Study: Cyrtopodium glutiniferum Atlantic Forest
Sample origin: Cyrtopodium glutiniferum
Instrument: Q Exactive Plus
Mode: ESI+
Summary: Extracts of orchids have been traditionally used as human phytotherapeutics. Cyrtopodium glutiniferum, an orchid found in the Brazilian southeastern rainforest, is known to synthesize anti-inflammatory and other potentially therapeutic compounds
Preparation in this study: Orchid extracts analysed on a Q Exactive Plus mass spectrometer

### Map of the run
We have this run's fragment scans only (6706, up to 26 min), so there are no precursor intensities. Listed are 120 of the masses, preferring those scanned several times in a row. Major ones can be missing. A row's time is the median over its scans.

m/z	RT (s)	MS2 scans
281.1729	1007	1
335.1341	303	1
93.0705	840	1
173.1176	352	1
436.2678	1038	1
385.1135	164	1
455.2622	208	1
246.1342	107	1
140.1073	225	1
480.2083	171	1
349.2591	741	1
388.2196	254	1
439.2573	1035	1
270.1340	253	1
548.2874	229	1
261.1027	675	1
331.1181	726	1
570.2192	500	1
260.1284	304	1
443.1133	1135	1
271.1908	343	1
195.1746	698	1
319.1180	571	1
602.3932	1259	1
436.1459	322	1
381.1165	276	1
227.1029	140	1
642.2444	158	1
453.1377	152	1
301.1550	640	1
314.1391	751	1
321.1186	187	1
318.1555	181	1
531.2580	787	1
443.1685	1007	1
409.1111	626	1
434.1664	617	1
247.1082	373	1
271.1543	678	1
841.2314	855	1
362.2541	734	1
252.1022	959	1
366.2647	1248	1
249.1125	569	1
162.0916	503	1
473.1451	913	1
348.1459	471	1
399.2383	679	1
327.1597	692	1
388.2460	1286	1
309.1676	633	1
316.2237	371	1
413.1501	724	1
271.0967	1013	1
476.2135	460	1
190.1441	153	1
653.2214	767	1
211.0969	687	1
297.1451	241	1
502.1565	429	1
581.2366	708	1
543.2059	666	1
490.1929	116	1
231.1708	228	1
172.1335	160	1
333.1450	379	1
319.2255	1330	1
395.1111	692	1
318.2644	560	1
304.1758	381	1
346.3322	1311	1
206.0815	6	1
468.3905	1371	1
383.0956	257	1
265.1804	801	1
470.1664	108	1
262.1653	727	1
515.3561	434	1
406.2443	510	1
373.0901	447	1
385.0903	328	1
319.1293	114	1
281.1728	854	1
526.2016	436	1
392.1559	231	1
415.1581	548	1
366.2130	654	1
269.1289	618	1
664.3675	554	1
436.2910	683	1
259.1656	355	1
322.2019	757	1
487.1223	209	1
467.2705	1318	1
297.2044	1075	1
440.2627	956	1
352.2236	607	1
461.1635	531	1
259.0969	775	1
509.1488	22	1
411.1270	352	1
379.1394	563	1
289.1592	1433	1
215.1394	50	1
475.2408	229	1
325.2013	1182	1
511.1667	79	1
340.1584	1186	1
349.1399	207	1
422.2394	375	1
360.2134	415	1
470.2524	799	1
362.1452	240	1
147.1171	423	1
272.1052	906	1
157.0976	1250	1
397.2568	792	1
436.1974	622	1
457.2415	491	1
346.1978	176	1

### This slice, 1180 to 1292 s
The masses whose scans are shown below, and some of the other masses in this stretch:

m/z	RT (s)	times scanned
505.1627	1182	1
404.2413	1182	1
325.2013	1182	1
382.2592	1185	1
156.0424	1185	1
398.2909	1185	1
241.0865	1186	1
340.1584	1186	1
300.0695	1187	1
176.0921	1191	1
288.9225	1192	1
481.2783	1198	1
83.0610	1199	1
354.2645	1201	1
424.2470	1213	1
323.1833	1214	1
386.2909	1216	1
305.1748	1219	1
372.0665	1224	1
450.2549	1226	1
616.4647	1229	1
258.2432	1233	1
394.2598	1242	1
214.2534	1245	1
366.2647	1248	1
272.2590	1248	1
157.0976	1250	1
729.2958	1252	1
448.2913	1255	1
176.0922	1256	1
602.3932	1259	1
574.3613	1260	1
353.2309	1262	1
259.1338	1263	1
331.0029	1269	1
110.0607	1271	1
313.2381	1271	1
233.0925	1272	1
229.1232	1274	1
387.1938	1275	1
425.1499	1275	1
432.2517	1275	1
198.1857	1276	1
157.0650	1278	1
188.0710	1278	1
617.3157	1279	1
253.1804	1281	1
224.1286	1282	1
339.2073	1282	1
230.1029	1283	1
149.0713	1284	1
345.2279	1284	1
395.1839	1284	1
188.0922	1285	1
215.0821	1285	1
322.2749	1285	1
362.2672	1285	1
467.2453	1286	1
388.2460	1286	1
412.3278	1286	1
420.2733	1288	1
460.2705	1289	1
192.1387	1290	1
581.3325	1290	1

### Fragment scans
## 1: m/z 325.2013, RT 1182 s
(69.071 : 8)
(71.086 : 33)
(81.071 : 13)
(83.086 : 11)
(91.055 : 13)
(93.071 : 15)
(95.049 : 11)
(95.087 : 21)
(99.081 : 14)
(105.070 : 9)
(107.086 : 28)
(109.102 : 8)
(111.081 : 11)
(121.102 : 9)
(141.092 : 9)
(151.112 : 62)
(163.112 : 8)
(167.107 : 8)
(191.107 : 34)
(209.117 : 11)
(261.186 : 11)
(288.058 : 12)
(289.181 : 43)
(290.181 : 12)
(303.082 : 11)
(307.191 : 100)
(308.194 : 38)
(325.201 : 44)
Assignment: Likely formula C18H28O5 ([M+H]+, ion C18H29O5+).
Fragment ions: 69.071 C5H9+; 71.086 C5H11+; 81.071 C6H9+; 83.086 C6H11+; 91.055 C7H7+; 93.071 C7H9+; 95.049 C6H7O+; 95.087 C7H11+; 99.081 C6H11O+; 105.070 C8H9+; 107.086 C8H11+; 109.102 C8H13+; 111.081 C7H11O+; 121.102 C9H13+; 141.092 C8H13O2+ (C10H16O3 lost); 151.112 C10H15O+ (C8H14O4 lost); 163.112 C11H15O+ (C7H14O4 lost); 167.107 C10H15O2+ (C8H14O3 lost); 191.107 C12H15O2+ (C6H14O3 lost); 261.186 C17H25O2+ (CH2O2 + H2O lost); 289.181 C18H25O3+ (2 H2O lost); 325.201 precursor

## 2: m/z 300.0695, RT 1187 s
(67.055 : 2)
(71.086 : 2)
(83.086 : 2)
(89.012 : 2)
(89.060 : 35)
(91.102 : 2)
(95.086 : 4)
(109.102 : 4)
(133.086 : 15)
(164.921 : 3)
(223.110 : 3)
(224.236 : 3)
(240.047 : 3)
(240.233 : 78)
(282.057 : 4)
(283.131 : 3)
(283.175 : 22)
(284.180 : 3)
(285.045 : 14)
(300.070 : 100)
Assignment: By mass alone: 89.060 C4H9O2+. Possible markers: 89.060 (polyethylene glycol unit). No confident formula. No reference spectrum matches.

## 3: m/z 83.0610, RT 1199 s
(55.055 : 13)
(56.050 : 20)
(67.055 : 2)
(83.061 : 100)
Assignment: Tentative composition C4H7N2+.
Possible structures for C4H6N2 [M+H]+ (probability): Fomepizole, Cc1cn[nH]c1: 0.09; 4-methylimidazole, Cc1cnc[nH]1: 0.07; 1-Methylimidazole, Cn1ccnc1: 0.05; 2-Methylimidazole, Cc1ncc[nH]1: 0.04; other: 0.75
Fragment ions: 56.050 C3H6N+ (HCN lost); 83.061 precursor

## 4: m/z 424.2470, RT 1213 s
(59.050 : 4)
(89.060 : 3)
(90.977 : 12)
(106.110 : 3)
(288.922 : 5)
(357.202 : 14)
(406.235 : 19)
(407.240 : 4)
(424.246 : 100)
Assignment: Tentative composition C21H39KNO5+. This ion alone may not settle the call.

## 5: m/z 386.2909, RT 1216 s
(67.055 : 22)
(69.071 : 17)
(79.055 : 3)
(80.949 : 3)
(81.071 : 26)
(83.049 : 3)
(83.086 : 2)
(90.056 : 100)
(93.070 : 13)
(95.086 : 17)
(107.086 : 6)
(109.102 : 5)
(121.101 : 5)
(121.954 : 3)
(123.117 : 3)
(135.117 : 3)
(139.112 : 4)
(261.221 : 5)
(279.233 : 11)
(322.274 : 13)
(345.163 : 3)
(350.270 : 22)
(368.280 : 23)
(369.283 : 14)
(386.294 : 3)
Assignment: Tentatively the lipid FA 18:1;O2 amide of alanine (C21H39NO5, [M+H]+).
Fragment ions: 67.055 C5H7+; 69.071 C5H9+; 81.071 C6H9+; 90.056 C3H8NO2+; 93.070 C7H9+; 95.086 C7H11+; 107.086 C8H11+; 109.102 C8H13+; 121.101 C9H13+; 139.112 C9H15O+; 279.233 C18H31O2+ (C3H9NO3 lost); 350.270 C21H36NO3+ (2 H2O lost); 386.294 precursor

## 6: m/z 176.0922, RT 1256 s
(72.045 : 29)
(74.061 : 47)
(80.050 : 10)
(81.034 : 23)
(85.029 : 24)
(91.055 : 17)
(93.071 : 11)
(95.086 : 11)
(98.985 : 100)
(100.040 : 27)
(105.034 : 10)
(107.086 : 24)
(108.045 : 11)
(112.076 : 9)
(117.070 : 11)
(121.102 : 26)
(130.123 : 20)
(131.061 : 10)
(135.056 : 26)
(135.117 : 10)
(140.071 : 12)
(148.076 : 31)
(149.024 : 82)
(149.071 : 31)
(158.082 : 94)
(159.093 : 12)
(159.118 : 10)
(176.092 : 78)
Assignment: Likely formula C7H13NO4 ([M+H]+, ion C7H14NO4+).

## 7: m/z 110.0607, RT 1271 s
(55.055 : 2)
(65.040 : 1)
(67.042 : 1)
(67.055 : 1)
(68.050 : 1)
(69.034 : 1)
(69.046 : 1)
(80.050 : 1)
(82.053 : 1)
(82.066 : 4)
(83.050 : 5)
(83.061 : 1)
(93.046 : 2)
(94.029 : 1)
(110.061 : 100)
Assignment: The ion is C6H8NO+.
Fragment ions: 55.055 C4H7+ (C2HNO lost); 65.040 C5H5+ (CH3NO lost); 67.055 C5H7+ (HNCO lost); 68.050 C4H6N+ (C2H2O lost); 69.034 C4H5O+ (C2H3N lost); 80.050 C5H6N+ (CH2O lost); 82.066 C5H8N+ (CO lost); 83.050 C5H7O+ (HCN lost); 94.029 C5H4NO+ (CH4 lost); 110.061 precursor

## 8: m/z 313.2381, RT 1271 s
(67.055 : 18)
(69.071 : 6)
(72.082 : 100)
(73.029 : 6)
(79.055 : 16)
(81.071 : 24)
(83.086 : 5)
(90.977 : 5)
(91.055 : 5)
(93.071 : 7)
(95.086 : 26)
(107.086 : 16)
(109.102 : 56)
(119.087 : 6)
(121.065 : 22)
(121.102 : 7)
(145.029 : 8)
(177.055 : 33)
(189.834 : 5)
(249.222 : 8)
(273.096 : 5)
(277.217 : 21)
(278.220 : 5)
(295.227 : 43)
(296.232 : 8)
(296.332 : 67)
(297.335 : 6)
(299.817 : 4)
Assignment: Likely formula C18H32O4 ([M+H]+, ion C18H33O4+).

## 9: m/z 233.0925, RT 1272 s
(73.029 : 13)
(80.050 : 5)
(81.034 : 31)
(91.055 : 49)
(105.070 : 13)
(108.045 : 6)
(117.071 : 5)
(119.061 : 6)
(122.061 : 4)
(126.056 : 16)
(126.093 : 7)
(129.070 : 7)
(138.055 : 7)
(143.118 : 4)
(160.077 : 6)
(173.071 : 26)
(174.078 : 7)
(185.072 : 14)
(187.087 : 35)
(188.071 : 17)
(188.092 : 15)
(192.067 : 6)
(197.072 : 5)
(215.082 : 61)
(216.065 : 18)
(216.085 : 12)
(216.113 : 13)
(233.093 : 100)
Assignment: The ion is C12H13N2O3+.
Fragment ions: 73.029 C3H5O2+ (C9H8N2O lost); 80.050 C5H6N+ (C7H7NO3 lost); 81.034 C5H5O+ (C7H8N2O2 lost); 91.055 C7H7+ (C5H6N2O3 lost); 105.070 C8H9+ (C4H4N2O3 lost); 108.045 C6H6NO+ (C6H7NO2 lost); 117.071 C9H9+ (C3H4N2O3 lost); 119.061 C7H7N2+ (C5H6O3 lost); 122.061 C7H8NO+ (C5H5NO2 lost); 126.056 C6H8NO2+ (C6H5NO lost); 129.070 C10H9+ (C2H4N2O3 lost); 138.055 C7H8NO2+ (C5H5NO lost); 160.077 C10H10NO+ (C2H3NO2 lost); 173.071 C10H9N2O+ (C2H4O2 lost); 185.072 C11H9N2O+ (CH4O2 lost); 187.087 C11H11N2O+ (CH2O2 lost); 188.071 C11H10NO2+ (CH3NO lost); 192.067 C10H10NO3+ (C2H3N lost); 197.072 C12H9N2O+ (2 H2O lost); 215.082 C12H11N2O2+ (H2O lost); 233.093 precursor

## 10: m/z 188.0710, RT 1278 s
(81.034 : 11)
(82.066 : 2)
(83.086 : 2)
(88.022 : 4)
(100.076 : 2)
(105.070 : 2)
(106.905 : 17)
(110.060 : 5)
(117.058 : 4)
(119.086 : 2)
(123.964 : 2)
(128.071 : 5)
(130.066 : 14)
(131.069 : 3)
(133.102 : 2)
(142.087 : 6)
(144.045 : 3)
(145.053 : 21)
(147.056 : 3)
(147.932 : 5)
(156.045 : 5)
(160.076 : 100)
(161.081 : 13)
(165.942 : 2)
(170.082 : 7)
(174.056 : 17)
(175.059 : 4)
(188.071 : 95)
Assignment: The ion is C11H10NO2+.
Fragment ions: 81.034 C5H5O+ (C6H5NO lost); 130.066 C9H8N+ (C2H2O2 lost); 145.053 C9H7NO+•; 156.045 C10H6NO+ (CH4O lost); 160.076 C10H10NO+ (CO lost); 174.056 C10H8NO2+ (CH2 lost); 188.071 precursor

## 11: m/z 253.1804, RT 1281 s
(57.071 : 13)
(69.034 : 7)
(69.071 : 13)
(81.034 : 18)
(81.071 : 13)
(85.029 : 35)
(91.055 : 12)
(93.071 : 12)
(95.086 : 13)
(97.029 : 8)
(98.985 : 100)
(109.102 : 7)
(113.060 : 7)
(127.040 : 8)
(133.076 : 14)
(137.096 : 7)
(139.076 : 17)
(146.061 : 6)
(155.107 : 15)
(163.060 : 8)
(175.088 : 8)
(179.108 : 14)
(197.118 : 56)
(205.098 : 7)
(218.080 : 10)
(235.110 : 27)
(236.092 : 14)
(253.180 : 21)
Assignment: Likely formula C15H24O3 ([M+H]+, ion C15H25O3+).
Fragment ions: 57.071 C4H9+ (C11H16O3 lost); 69.034 C4H5O+ (C11H20O2 lost); 69.071 C5H9+ (C10H16O3 lost); 81.034 C5H5O+ (C10H20O2 lost); 81.071 C6H9+ (C9H16O3 lost); 85.029 C4H5O2+ (C11H20O lost); 91.055 C7H7+ (C8H18O3 lost); 93.071 C7H9+ (C8H16O3 lost); 95.086 C7H11+ (C8H14O3 lost); 97.029 C5H5O2+ (C10H20O lost); 109.102 C8H13+ (C7H12O3 lost); 113.060 C6H9O2+ (C9H16O lost); 127.040 C6H7O3+ (C9H18 lost); 137.096 C9H13O+ (C6H12O2 lost); 139.076 C8H11O2+ (C7H14O lost); 155.107 C9H15O2+ (C6H10O lost); 179.108 C11H15O2+ (C4H10O lost); 197.118 C11H17O3+ (C4H8 lost); 253.180 precursor

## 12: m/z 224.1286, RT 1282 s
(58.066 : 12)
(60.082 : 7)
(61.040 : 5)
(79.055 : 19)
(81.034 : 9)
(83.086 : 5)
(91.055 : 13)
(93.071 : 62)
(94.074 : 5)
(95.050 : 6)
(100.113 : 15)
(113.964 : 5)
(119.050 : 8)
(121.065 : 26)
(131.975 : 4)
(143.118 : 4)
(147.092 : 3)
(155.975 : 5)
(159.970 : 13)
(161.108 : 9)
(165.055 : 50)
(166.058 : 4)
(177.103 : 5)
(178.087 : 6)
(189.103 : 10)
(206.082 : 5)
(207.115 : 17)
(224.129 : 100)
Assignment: The ion is C12H18NO3+.
Possible structures for C12H18NO3 [M]+ (probability): tyrosine betaine, C[N+](C)(C)C(Cc1ccc(O)cc1)C(=O)O: 0.10; C[N+](C)(C)CC(OC(=O)O)c1ccccc1 (in silico): 0.05; other: 0.85
Fragment ions: 58.066 C3H8N+ (C9H10O3 lost); 60.082 C3H10N+ (C9H8O3 lost); 79.055 C6H7+ (C6H11NO3 lost); 81.034 C5H5O+ (C7H13NO2 lost); 83.086 C6H11+ (C6H7NO3 lost); 91.055 C7H7+ (C5H11NO3 lost); 93.071 C7H9+ (C5H9NO3 lost); 95.050 C6H7O+ (C6H11NO2 lost); 100.113 C6H14N+ (C6H4O3 lost); 119.050 C8H7O+ (C4H11NO2 lost); 121.065 C8H9O+ (C4H9NO2 lost); 165.055 C9H9O3+ (C3H9N lost); 178.087 C10H12NO2+ (C2H6O lost); 224.129 precursor

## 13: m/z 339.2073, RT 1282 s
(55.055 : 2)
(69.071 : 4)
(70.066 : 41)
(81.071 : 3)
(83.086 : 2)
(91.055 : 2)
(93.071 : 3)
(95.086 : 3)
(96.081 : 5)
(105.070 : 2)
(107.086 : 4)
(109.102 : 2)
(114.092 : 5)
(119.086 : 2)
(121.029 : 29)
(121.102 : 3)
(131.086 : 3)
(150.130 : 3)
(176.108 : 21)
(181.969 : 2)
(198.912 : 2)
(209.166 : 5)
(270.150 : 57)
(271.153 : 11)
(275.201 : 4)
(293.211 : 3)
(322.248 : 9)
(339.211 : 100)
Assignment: By mass alone: 131.086 C10H11+, 114.092 C6H12NO+, 107.086 C8H11+, 96.081 C6H10N+, 81.071 C6H9+. No confident formula. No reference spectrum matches.

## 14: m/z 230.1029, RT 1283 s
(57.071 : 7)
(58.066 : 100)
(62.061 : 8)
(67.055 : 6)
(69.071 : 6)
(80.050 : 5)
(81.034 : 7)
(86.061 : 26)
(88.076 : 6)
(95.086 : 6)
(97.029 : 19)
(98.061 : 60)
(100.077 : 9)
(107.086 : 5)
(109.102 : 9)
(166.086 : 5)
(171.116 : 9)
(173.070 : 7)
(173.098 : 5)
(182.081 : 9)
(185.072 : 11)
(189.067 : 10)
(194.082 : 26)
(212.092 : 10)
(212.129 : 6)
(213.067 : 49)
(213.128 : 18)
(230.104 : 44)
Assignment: The ion is C10H16NO5+.
Possible structures for C10H17NO6 [M+H-H2O]+ (probability): Linamarin, CC(C)(C#N)OC1OC(CO)C(O)C(O)C1O: 0.25; other: 0.75
Fragment ions: 57.071 C4H9+ (C6H7NO5 lost); 58.066 C3H8N+ (C7H8O5 lost); 62.061 C2H8NO+ (C8H8O4 lost); 67.055 C5H7+ (C5H9NO5 lost); 69.071 C5H9+ (C5H7NO5 lost); 80.050 C5H6N+ (C5H10O5 lost); 81.034 C5H5O+ (C5H11NO4 lost); 86.061 C4H8NO+ (C6H8O4 lost); 88.076 C4H10NO+ (C6H6O4 lost); 95.086 C7H11+ (C3H5NO5 lost); 97.029 C5H5O2+ (C5H11NO3 lost); 98.061 C5H8NO+ (C5H8O4 lost); 100.077 C5H10NO+ (C5H6O4 lost); 107.086 C8H11+ (C2H5NO5 lost); 109.102 C8H13+ (C2H3NO5 lost); 166.086 C9H12NO2+ (CH2O2 + H2O lost); 182.081 C9H12NO3+ (CH4O2 lost); 194.082 C10H12NO3+ (2 H2O lost); 212.092 C10H14NO4+ (H2O lost); 230.104 precursor

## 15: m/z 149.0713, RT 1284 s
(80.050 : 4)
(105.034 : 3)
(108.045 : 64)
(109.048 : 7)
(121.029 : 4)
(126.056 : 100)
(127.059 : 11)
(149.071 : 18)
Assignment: Tentative composition C8H9N2O+. Some main peaks are unassigned, so the spectrum may be mixed.

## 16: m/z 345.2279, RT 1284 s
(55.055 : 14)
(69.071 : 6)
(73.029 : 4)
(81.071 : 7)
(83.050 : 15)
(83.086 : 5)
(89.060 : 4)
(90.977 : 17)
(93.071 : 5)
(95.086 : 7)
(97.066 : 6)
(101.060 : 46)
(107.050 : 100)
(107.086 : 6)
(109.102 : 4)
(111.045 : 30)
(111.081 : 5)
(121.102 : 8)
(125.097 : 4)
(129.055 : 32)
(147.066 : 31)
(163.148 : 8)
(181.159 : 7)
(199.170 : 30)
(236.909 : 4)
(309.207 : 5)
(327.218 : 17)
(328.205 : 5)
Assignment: Likely formula C18H32O6 ([M+H]+, ion C18H33O6+).
Possible structures for C18H32O6 [M+H]+ (probability): O=C(O)CCCCCCCCCCCOC(=O)CCCCC(=O)O (in silico): 0.19; other: 0.81
Fragment ions: 55.055 C4H7+; 69.071 C5H9+; 73.029 C3H5O2+; 81.071 C6H9+; 83.050 C5H7O+; 83.086 C6H11+; 89.060 C4H9O2+; 93.071 C7H9+; 95.086 C7H11+; 97.066 C6H9O+; 101.060 C5H9O2+; 107.050 C7H7O+; 107.086 C8H11+; 111.045 C6H7O2+; 111.081 C7H11O+; 121.102 C9H13+; 129.055 C6H9O3+; 147.066 C6H11O4+ (C12H22O2 lost); 163.148 C12H19+ (C6H14O6 lost); 181.159 C12H21O+ (C6H12O5 lost); 199.170 C12H23O2+ (C6H10O4 lost); 309.207 C18H29O4+ (2 H2O lost); 327.218 C18H31O5+ (H2O lost)

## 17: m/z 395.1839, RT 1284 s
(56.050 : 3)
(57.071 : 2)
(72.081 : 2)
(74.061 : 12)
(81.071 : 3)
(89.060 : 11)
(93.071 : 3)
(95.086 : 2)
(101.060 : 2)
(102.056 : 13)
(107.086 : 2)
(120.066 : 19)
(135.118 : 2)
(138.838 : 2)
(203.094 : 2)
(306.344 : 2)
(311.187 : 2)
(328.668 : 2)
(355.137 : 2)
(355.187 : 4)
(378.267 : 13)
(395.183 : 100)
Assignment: By mass alone: 135.118 C10H15+, 120.066 C4H10NO3+, 107.086 C8H11+, 102.056 C4H8NO2+, 101.060 C5H9O2+, 95.086 C7H11+, 93.071 C7H9+, 89.060 C4H9O2+, 81.071 C6H9+, 72.081 C4H10N+. Possible markers: 89.060 (polyethylene glycol unit). No confident formula. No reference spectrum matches.

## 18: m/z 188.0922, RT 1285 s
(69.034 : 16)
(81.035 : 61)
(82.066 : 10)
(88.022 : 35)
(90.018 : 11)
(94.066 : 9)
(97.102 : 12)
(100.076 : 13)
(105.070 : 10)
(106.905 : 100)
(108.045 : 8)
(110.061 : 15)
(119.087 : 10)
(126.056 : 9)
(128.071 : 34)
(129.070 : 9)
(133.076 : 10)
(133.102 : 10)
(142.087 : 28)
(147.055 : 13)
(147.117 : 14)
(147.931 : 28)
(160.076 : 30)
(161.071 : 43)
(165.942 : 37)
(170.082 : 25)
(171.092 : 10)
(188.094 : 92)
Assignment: Neutral losses: H2O to 170.082, CH2O2 to 142.087, C2H4O2 to 128.071. By mass alone: 170.082 C8H12NO3+, 142.087 C7H12NO2+, 126.056 C6H8NO2+, 110.061 C6H8NO+, 100.076 C5H10NO+, 94.066 C6H8N+, 82.066 C5H8N+. No confident formula. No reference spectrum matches.

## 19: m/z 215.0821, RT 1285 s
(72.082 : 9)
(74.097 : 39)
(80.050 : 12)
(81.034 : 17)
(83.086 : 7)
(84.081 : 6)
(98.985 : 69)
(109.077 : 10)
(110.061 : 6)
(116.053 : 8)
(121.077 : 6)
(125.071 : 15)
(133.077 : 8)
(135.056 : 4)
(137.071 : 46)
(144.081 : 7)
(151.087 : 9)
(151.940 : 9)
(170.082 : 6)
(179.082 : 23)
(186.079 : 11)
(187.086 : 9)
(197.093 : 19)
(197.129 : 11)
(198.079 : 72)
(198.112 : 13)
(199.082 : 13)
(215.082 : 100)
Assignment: The ion is C12H11N2O2+.

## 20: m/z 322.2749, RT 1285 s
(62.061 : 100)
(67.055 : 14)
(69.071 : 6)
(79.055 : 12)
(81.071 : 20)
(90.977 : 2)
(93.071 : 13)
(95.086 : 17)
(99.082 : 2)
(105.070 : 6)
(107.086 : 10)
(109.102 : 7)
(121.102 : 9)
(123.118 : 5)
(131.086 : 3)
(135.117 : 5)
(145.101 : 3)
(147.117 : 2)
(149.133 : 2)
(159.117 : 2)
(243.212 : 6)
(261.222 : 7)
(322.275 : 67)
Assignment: Tentatively the lipid NAE 18:3 (C20H35NO2, [M+H]+).
Fragment ions: 62.061 C2H8NO+; 67.055 C5H7+; 69.071 C5H9+; 79.055 C6H7+; 81.071 C6H9+; 93.071 C7H9+; 95.086 C7H11+; 105.070 C8H9+; 107.086 C8H11+; 109.102 C8H13+; 121.102 C9H13+; 123.118 C9H15+ (C11H21NO2 lost); 135.117 C10H15+ (C10H21NO2 lost); 243.212 C18H27+; 261.222 C18H29O+ (C2H7NO lost); 322.275 precursor

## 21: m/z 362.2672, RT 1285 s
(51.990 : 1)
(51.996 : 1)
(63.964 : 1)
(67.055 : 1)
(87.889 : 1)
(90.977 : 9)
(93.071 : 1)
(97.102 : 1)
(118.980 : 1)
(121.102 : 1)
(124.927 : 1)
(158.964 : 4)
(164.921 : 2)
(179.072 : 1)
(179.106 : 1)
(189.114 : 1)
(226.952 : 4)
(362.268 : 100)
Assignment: By mass alone: 121.102 C9H13+, 97.102 C7H13+, 67.055 C5H7+. No confident formula. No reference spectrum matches.

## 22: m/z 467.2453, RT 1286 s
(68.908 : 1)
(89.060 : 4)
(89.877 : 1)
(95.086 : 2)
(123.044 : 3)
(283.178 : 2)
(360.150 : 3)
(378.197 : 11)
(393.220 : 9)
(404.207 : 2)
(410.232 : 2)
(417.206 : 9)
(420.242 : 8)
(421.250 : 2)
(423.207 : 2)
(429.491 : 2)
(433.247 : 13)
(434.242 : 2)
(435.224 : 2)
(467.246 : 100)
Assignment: By mass alone: 123.044 C7H7O2+, 95.086 C7H11+, 89.060 C4H9O2+. Possible markers: 89.060 (polyethylene glycol unit). No confident formula. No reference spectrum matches.

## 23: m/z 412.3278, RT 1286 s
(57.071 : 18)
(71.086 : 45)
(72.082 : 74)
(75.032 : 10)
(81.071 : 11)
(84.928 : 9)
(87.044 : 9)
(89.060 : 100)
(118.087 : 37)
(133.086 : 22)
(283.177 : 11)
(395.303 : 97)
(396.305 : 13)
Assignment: Neutral losses: NH3 to 395.303. By mass alone: 133.086 C6H13O3+, 118.087 C5H12NO2+, 89.060 C4H9O2+, 87.044 C4H7O2+, 81.071 C6H9+, 71.086 C5H11+. Possible markers: 133.086 (polyethylene glycol unit), 89.060 (polyethylene glycol unit). No confident formula. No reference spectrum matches.

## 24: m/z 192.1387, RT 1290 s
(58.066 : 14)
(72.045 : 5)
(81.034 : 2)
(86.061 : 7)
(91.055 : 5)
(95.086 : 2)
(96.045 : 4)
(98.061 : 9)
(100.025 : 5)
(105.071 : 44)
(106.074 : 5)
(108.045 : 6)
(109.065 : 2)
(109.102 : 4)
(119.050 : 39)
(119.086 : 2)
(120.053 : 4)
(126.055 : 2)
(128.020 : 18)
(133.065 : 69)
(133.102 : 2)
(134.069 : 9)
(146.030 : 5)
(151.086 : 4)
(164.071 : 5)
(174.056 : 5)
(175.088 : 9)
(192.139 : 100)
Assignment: The ion is C12H18NO+.
Fragment ions: 58.066 C3H8N+ (C9H10O lost); 72.045 C3H6NO+ (C9H12 lost); 86.061 C4H8NO+ (C8H10 lost); 91.055 C7H7+ (C5H11NO lost); 96.045 C5H6NO+ (C7H12 lost); 98.061 C5H8NO+ (C7H10 lost); 105.071 C8H9+ (C4H9NO lost); 108.045 C6H6NO+ (C6H12 lost); 109.102 C8H13+ (C4H5NO lost); 119.050 C8H7O+ (C4H11N lost); 133.065 C9H9O+ (C3H9N lost); 192.139 precursor

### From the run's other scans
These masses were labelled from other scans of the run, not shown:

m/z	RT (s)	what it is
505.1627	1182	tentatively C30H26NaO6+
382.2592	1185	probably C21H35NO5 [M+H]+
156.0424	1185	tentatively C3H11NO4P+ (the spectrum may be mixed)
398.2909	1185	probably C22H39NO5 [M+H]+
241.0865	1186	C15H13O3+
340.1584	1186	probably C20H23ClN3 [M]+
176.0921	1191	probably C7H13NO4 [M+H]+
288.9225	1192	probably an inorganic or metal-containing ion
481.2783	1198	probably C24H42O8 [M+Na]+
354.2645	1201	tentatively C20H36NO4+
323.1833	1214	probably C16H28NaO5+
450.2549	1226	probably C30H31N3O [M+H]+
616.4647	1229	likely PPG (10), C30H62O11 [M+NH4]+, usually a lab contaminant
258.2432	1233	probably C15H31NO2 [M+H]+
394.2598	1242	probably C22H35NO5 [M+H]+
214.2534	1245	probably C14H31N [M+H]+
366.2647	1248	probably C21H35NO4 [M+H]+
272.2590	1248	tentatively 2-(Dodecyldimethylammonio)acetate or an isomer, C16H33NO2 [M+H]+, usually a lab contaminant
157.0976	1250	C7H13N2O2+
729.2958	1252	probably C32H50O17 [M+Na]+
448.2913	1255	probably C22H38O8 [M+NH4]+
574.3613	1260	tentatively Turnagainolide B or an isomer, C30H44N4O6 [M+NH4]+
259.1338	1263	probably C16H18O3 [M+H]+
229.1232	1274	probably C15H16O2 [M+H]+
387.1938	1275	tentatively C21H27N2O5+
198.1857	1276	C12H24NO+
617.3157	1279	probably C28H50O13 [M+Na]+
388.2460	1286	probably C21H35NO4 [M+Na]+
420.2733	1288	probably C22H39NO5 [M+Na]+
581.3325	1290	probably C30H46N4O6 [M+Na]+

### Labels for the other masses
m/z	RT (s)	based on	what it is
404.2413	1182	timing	probably [M+Na]+ of the molecule that gives 382.2592 (C21H35NO5)
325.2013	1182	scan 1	probably C18H28O5 [M+H]+
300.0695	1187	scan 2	unlabelled
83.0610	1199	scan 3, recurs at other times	tentatively C4H7N2+ (perhaps background, or a peak's tail)
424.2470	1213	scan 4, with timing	probably [M+K]+ of the molecule that gives 386.2909 (tentatively FA 18:1;O2 amide of alanine)
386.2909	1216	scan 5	tentatively FA 18:1;O2 amide of alanine, C21H39NO5 [M+H]+
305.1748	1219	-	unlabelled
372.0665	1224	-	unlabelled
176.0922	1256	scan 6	probably C7H13NO4 [M+H]+
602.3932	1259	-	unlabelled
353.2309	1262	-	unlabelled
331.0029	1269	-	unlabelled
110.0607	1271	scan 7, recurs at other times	C6H8NO+ (perhaps background, or a peak's tail)
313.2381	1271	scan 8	probably C18H32O4 [M+H]+
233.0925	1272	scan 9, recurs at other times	C12H13N2O3+ (perhaps background, or a peak's tail)
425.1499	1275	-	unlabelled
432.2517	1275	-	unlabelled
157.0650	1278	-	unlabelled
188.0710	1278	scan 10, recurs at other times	C11H10NO2+ (perhaps background, or a peak's tail)
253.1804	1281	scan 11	probably C15H24O3 [M+H]+
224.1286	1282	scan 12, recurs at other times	C12H18NO3+ (perhaps background, or a peak's tail)
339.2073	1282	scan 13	unlabelled
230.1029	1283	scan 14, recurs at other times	C10H16NO5+ (perhaps background, or a peak's tail)
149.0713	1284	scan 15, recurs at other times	tentatively C8H9N2O+ (the spectrum may be mixed) (perhaps background, or a peak's tail)
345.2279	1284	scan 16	probably C18H32O6 [M+H]+
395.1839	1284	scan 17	unlabelled
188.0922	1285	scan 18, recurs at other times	unlabelled (perhaps background, or a peak's tail)
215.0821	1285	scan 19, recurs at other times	probably C12H11N2O2+ (perhaps background, or a peak's tail)
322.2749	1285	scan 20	tentatively NAE 18:3, C20H35NO2 [M+H]+
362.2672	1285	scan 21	unlabelled
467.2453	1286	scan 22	unlabelled
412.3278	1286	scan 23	unlabelled
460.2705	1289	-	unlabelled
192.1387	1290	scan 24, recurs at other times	C12H18NO+ (perhaps background, or a peak's tail)

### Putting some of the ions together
- At 1185 s, 2 masses probably come from one molecule, C21H35NO5: 382.2592 [M+H]+ and 404.2413 [M+Na]+.
- At 1216 s, 2 masses probably come from one molecule, tentatively FA 18:1;O2 amide of alanine (C21H39NO5): 386.2909 [M+H]+ and 424.2470 [M+K]+.